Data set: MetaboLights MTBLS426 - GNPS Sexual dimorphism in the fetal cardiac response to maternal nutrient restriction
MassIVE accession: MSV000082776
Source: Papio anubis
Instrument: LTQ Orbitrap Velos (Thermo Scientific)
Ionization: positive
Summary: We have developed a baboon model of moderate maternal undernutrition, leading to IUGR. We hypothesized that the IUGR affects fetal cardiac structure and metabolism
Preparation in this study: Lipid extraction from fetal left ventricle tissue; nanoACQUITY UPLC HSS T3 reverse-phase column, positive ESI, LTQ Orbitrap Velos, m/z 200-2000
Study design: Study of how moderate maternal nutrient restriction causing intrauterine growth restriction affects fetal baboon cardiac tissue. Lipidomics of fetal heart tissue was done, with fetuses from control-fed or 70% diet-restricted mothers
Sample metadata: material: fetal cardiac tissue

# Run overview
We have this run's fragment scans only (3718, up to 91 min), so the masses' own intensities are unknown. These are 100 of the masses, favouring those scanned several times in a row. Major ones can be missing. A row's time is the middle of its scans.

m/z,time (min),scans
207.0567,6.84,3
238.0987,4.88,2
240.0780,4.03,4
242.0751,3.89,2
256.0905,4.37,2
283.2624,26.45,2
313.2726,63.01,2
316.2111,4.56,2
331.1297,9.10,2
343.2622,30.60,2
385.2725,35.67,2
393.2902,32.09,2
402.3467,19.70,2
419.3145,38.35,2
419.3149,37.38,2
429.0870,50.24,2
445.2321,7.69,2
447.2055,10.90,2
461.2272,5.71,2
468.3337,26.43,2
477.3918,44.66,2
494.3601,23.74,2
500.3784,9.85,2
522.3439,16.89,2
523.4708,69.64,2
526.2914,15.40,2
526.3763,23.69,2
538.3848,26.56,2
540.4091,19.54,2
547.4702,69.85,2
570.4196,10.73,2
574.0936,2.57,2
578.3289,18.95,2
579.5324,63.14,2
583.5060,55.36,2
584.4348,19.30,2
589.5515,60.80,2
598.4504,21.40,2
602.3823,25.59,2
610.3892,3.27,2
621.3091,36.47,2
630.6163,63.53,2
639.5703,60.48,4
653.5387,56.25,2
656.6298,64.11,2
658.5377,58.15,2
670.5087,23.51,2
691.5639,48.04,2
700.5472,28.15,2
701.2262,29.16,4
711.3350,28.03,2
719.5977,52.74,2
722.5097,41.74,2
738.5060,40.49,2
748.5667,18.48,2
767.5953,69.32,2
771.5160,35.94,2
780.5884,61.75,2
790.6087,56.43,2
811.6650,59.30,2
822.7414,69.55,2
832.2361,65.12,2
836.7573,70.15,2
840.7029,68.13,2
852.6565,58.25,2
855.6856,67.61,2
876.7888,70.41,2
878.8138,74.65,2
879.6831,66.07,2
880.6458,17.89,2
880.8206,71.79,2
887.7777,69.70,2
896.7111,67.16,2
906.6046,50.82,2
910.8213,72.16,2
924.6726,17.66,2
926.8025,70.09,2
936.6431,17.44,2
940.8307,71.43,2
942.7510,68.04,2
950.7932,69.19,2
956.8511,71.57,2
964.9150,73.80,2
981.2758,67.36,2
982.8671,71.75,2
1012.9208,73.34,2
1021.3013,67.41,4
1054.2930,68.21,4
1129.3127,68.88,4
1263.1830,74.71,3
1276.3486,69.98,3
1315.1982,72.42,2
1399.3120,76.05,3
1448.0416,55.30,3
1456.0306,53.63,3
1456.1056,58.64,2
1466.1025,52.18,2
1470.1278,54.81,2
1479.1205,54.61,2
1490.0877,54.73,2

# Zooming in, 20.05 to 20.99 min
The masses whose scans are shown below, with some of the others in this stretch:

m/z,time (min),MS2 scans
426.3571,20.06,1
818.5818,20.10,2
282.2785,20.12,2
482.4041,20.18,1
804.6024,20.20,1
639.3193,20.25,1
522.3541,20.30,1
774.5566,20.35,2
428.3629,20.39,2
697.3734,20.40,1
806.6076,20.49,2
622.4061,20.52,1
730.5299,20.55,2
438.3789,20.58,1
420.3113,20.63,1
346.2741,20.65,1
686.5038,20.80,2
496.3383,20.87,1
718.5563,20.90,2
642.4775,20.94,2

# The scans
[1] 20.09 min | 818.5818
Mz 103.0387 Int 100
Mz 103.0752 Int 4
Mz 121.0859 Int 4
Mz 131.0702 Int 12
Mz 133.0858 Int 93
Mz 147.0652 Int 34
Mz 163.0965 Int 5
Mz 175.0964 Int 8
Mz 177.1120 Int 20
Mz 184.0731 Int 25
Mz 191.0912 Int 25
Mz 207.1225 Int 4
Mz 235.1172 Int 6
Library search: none. Formula: undetermined. Fragments with one fitting formula: 133.0858 C6H13O3+, 131.0702 C6H11O3+, 103.0387 C4H7O3+.

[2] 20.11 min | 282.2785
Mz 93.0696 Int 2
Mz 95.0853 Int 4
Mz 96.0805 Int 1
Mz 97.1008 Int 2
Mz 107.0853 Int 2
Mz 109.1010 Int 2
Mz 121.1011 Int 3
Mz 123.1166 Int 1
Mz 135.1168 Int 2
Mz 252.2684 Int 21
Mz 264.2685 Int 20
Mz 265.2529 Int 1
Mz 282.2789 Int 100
Neutral losses: H2O (water) to 264.2685, CH2O (formaldehyde) to 252.2684. Marker ions: 264.2685 d18:1 sphingoid base. SPB 18:1;O2, C18H37NO2, [M+H-H2O]+ (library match). Class: sphingoid base.

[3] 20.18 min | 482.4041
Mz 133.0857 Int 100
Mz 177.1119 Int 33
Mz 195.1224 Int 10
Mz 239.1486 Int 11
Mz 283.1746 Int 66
Peaks explained: 283.1746 C12H27O7+, 239.1486 C10H23O6+. Likely formula C25H52O7 ([M+NH4]+, ion C25H56NO7+). (p = 0.90). Class: Organooxygen compounds.
Chance of each structure for C25H52O7 [M+NH4]+: 0.24 CCCCCCCCCCCCCOCCOCCOCCOCCOCCOCCO; 0.08 CCCCCCCCCCCC(C)OCCOCCOCCOCCOCCOCCO (in silico); 0.68 other

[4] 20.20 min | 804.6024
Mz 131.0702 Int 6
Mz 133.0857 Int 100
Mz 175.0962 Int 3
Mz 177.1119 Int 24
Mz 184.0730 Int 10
Assigned product ions: 177.1119 C8H17O4+, 133.0857 C6H13O3+. [M+NH4]+ of C40H82O14; a weak lead is CCCCCCCCCCCCCCOCCOCCOCCOCCOCCOCCOCCOCCOCCOCCOCCOCCOCCO or something close to it. (p = 0.51) Class: Organooxygen compounds.

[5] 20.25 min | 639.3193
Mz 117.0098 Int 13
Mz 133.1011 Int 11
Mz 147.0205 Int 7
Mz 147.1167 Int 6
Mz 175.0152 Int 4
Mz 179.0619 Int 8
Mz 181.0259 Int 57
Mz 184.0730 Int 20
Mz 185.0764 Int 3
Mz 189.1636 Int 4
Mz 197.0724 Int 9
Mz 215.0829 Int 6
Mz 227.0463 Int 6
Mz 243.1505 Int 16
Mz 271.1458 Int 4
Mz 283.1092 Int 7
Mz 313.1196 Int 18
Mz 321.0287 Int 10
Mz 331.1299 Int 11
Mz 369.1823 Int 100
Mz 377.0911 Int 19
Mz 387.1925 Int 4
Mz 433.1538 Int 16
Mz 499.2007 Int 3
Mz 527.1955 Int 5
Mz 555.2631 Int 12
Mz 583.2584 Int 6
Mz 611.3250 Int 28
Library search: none. Formula candidates: C33H53O8P2+ 0.41. Losses from the precursor: CO to 611.3250. Fragments with one fitting formula: 147.1167 C11H15+, 133.1011 C10H13+.

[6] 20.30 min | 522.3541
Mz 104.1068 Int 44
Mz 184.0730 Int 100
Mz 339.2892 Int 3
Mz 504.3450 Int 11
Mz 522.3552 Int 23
Assigned ions: 504.3450 C26H51NO6P+, 184.0730 C5H15NO4P+, 104.1068 C5H14NO+. Fragments are those of a lysophosphatidylcholine. Mass fits LPC 18:1, C26H52NO7P, as [M+H]+.

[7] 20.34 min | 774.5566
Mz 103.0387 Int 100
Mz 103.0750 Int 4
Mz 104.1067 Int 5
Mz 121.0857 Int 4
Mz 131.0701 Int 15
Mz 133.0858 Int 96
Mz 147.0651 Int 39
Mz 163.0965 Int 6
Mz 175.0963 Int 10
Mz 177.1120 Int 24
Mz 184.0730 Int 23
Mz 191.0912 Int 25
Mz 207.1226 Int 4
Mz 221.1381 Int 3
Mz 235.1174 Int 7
Fragments: 133.0858 C6H13O3+, 103.0387 C4H7O3+. Likely formula C38H76O14 ([M+NH4]+, ion C38H80NO14+). (p = 0.97). Class: Carboxylic acids and derivatives.
Chance of each structure for C38H76O14 [M+NH4]+: 0.23 CCCCCCCCCCCCCCOCCOCCOCCOCCOCCOCCOCCOCCOCCOCCOCCOCC(=O)O; 0.14 CCCCCCCCCCOCCOCCOCCOCCOCCOCCOCCOCCOCCOCCOCCOCC(=O)OC(C)(C)C; 0.05 CCCCCCCCCCCCCCOC(=O)COCCOCCOCCOCCOCCOCCOCCOCCOCCOCCOCCO (in silico); 0.58 other

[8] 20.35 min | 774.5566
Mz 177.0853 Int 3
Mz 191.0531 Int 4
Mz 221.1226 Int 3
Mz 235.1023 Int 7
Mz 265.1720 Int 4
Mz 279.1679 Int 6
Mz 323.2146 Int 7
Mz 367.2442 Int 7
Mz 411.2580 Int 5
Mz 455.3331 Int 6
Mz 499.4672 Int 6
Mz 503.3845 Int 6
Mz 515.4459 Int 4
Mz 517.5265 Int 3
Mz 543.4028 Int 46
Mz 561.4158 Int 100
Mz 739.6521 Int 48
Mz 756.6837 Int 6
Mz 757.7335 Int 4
Composition C38H80NO14+; not identified further. A better scan would help confirm this.

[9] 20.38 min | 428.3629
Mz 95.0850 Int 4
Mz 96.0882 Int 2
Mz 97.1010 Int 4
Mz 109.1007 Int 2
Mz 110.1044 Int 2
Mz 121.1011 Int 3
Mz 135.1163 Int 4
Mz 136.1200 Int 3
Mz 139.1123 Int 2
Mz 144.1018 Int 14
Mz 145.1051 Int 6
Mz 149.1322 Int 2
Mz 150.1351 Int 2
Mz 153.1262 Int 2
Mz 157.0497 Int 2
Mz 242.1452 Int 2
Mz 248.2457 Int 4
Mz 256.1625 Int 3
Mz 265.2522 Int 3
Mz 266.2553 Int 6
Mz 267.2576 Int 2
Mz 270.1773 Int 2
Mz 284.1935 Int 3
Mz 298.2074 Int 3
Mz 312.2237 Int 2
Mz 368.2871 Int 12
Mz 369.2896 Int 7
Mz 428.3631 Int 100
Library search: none. Formula: undetermined. Losses from the precursor: C3H9N to 369.2896. Fragments with one fitting formula: 144.1018 C7H14NO2+, 135.1163 C10H15+, 121.1011 C9H13+, 97.1010 C7H13+, 95.0850 C7H11+.

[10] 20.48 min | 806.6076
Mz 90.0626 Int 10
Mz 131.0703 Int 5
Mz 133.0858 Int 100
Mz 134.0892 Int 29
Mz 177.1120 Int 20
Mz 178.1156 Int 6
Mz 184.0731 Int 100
Assigned product ions: 184.0731 C5H15NO4P+, 131.0703 C6H11O3+. Formula only (level 4): ion C47H85NO7P+; adduct uncertain.

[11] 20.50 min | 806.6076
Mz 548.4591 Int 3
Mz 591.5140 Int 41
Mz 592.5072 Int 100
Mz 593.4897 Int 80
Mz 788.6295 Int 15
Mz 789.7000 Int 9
Tentative composition C40H86NO14+. What was isolated is the M+2 isotope of that ion.

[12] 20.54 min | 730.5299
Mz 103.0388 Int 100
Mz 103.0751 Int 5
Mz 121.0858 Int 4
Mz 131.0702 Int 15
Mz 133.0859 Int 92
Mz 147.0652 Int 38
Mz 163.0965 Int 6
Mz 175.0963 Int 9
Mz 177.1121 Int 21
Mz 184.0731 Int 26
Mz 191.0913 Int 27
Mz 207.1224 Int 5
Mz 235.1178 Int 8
Assigned product ions: 133.0859 C6H13O3+, 103.0388 C4H7O3+. Likely formula C36H72O13 ([M+NH4]+, ion C36H76NO13+). (p = 0.96). Class: Carboxylic acids and derivatives.
Chance of each structure for C36H72O13 [M+NH4]+: 0.21 CCCCCCCCCCCCCCOCCOCCOCCOCCOCCOCCOCCOCCOCCOCCOCC(=O)O; 0.16 CCCCCCCCCCOCCOCCOCCOCCOCCOCCOCCOCCOCCOCCOCC(=O)OC(C)(C)C; 0.03 CCCCCCCCCCCCCCOC(=O)COCCOCCOCCOCCOCCOCCOCCOCCOCCOCCO (in silico); 0.60 other

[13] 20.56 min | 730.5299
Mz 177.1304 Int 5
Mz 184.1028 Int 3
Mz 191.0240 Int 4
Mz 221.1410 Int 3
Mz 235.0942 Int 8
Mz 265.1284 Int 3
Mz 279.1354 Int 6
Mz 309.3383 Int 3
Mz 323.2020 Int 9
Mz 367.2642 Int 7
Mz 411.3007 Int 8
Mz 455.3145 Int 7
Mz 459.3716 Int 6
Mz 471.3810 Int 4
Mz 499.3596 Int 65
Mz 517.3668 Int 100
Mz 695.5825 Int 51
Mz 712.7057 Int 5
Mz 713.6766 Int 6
Composition C36H76NO13+; not identified further. A better scan would help confirm this.

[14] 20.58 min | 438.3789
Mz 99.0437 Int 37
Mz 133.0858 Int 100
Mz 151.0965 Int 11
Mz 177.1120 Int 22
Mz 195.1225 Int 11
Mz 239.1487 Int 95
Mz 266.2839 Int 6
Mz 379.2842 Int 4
Peaks explained: 239.1487 C10H23O6+, 99.0437 C5H7O2+. Likely formula C23H48O6 ([M+NH4]+, ion C23H52NO6+). (p = 0.90). Class: Organooxygen compounds.
Chance of each structure for C23H48O6 [M+NH4]+: 0.13 2-[2-[2-[2-(2-tridecoxyethoxy)ethoxy]ethoxy]ethoxy]ethanol, CCCCCCCCCCCCCOCCOCCOCCOCCOCCO; 0.12 CCCCCCCCCCCC(C)OCCOCCOCCOCCOCCO (in silico); 0.75 other

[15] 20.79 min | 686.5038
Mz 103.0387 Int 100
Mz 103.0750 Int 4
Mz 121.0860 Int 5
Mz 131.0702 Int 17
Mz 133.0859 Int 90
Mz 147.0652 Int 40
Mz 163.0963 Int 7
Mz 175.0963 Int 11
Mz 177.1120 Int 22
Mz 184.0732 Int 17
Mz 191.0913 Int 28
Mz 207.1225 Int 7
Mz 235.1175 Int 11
Peaks explained: 191.0913 C8H15O5+, 177.1120 C8H17O4+, 147.0652 C6H11O4+, 133.0859 C6H13O3+, 131.0702 C6H11O3+, 103.0387 C4H7O3+. Likely formula C34H68O12 ([M+NH4]+, ion C34H72NO12+). (p = 0.86). Class: Carboxylic acids and derivatives.
Chance of each structure for C34H68O12 [M+NH4]+: 0.38 CCCCCCCCCCCCCCOCCOCCOCCOCCOCCOCCOCCOCCOCCOCC(=O)O; 0.12 CCCCCCCCCCOCCOCCOCCOCCOCCOCCOCCOCCOCCOCC(=O)OC(C)(C)C; 0.04 CCCCCCCCCCCCCCOC(=O)COCCOCCOCCOCCOCCOCCOCCOCCOCCO (in silico); 0.46 other

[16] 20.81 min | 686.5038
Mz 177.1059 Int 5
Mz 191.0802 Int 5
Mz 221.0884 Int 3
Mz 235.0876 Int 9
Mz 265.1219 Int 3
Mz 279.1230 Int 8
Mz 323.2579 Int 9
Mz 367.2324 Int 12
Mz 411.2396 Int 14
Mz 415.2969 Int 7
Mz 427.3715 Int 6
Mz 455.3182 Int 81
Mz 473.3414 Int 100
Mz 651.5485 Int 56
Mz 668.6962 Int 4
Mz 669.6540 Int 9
Composition C34H72NO12+; not identified further. A better scan would help confirm this.

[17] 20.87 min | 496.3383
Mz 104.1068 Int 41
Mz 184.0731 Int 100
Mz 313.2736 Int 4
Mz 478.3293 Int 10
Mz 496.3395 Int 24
Fragment formulas: 478.3293 C24H49NO6P+, 184.0731 C5H15NO4P+, 104.1068 C5H14NO+. lysophosphatidylcholine; LPC 16:0; C24H50NO7P; [M+H]+.

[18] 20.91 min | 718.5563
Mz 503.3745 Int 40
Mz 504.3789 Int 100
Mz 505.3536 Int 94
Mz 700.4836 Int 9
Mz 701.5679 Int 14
Tentative composition C36H78NO12+. What was isolated is the M+2 isotope of that ion.

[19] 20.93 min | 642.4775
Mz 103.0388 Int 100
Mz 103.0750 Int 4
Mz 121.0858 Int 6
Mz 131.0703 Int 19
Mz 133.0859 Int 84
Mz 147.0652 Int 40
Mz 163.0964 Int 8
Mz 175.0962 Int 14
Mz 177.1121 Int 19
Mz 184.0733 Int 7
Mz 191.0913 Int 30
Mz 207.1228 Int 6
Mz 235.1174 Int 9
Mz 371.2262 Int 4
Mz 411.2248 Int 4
Assigned ions: 191.0913 C8H15O5+, 147.0652 C6H11O4+, 133.0859 C6H13O3+, 103.0388 C4H7O3+. Likely formula C32H64O11 ([M+NH4]+, ion C32H68NO11+). (p = 0.94). Class: Carboxylic acids and derivatives.
Chance of each structure for C32H64O11 [M+NH4]+: 0.07 CCCCCCCCCCCCCCOCCOCCOCCOCCOCCOCCOCCOCCOCC(=O)O; 0.05 CCCCCCCCCCOCCOCCOCCOCCOCCOCCOCCOCCOCC(=O)OC(C)(C)C; 0.88 other

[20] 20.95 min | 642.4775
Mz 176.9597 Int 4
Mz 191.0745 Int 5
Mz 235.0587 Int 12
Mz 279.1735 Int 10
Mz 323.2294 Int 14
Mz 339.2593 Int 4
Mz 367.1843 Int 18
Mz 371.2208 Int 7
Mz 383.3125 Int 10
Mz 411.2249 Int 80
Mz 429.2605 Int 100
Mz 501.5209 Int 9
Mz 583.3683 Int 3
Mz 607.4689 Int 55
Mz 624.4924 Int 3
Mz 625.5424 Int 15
Composition C32H68NO11+; not identified further. A better scan would help confirm this.

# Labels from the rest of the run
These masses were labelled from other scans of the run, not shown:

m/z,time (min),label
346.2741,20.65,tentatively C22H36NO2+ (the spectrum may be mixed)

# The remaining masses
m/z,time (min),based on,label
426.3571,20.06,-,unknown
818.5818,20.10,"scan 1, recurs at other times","unknown (perhaps background, or a peak's tail)"
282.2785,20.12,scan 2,"putatively SPB 18:1;O2, C18H37NO2 [M+H-H2O]+"
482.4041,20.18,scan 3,probably C25H52O7 [M+NH4]+
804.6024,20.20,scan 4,"tentatively CCCCCCCCCCCCCCOCCOCCOCCOCCOCCOCCOCCOCCOCCOCCOCCOCCOCCO or an isomer, C40H82O14 [M+NH4]+, usually a lab contaminant"
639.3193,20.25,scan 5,unknown
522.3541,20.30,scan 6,"LPC 18:1, C26H52NO7P [M+H]+"
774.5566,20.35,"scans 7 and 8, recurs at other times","probably C38H76O14 [M+NH4]+ (perhaps background, or a peak's tail)"
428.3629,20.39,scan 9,unknown
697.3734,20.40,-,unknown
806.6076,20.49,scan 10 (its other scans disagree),C47H85NO7P+
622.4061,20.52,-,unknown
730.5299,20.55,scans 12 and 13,probably C36H72O13 [M+NH4]+
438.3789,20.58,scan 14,probably C23H48O6 [M+NH4]+
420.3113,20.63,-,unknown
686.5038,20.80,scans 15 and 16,probably C34H68O12 [M+NH4]+
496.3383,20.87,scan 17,"LPC 16:0, C24H50NO7P [M+H]+"
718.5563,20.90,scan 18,"perhaps an isotope peak of C36H78NO12+, in a PEG-type series, so probably a contaminant"
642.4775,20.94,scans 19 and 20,probably C32H64O11 [M+NH4]+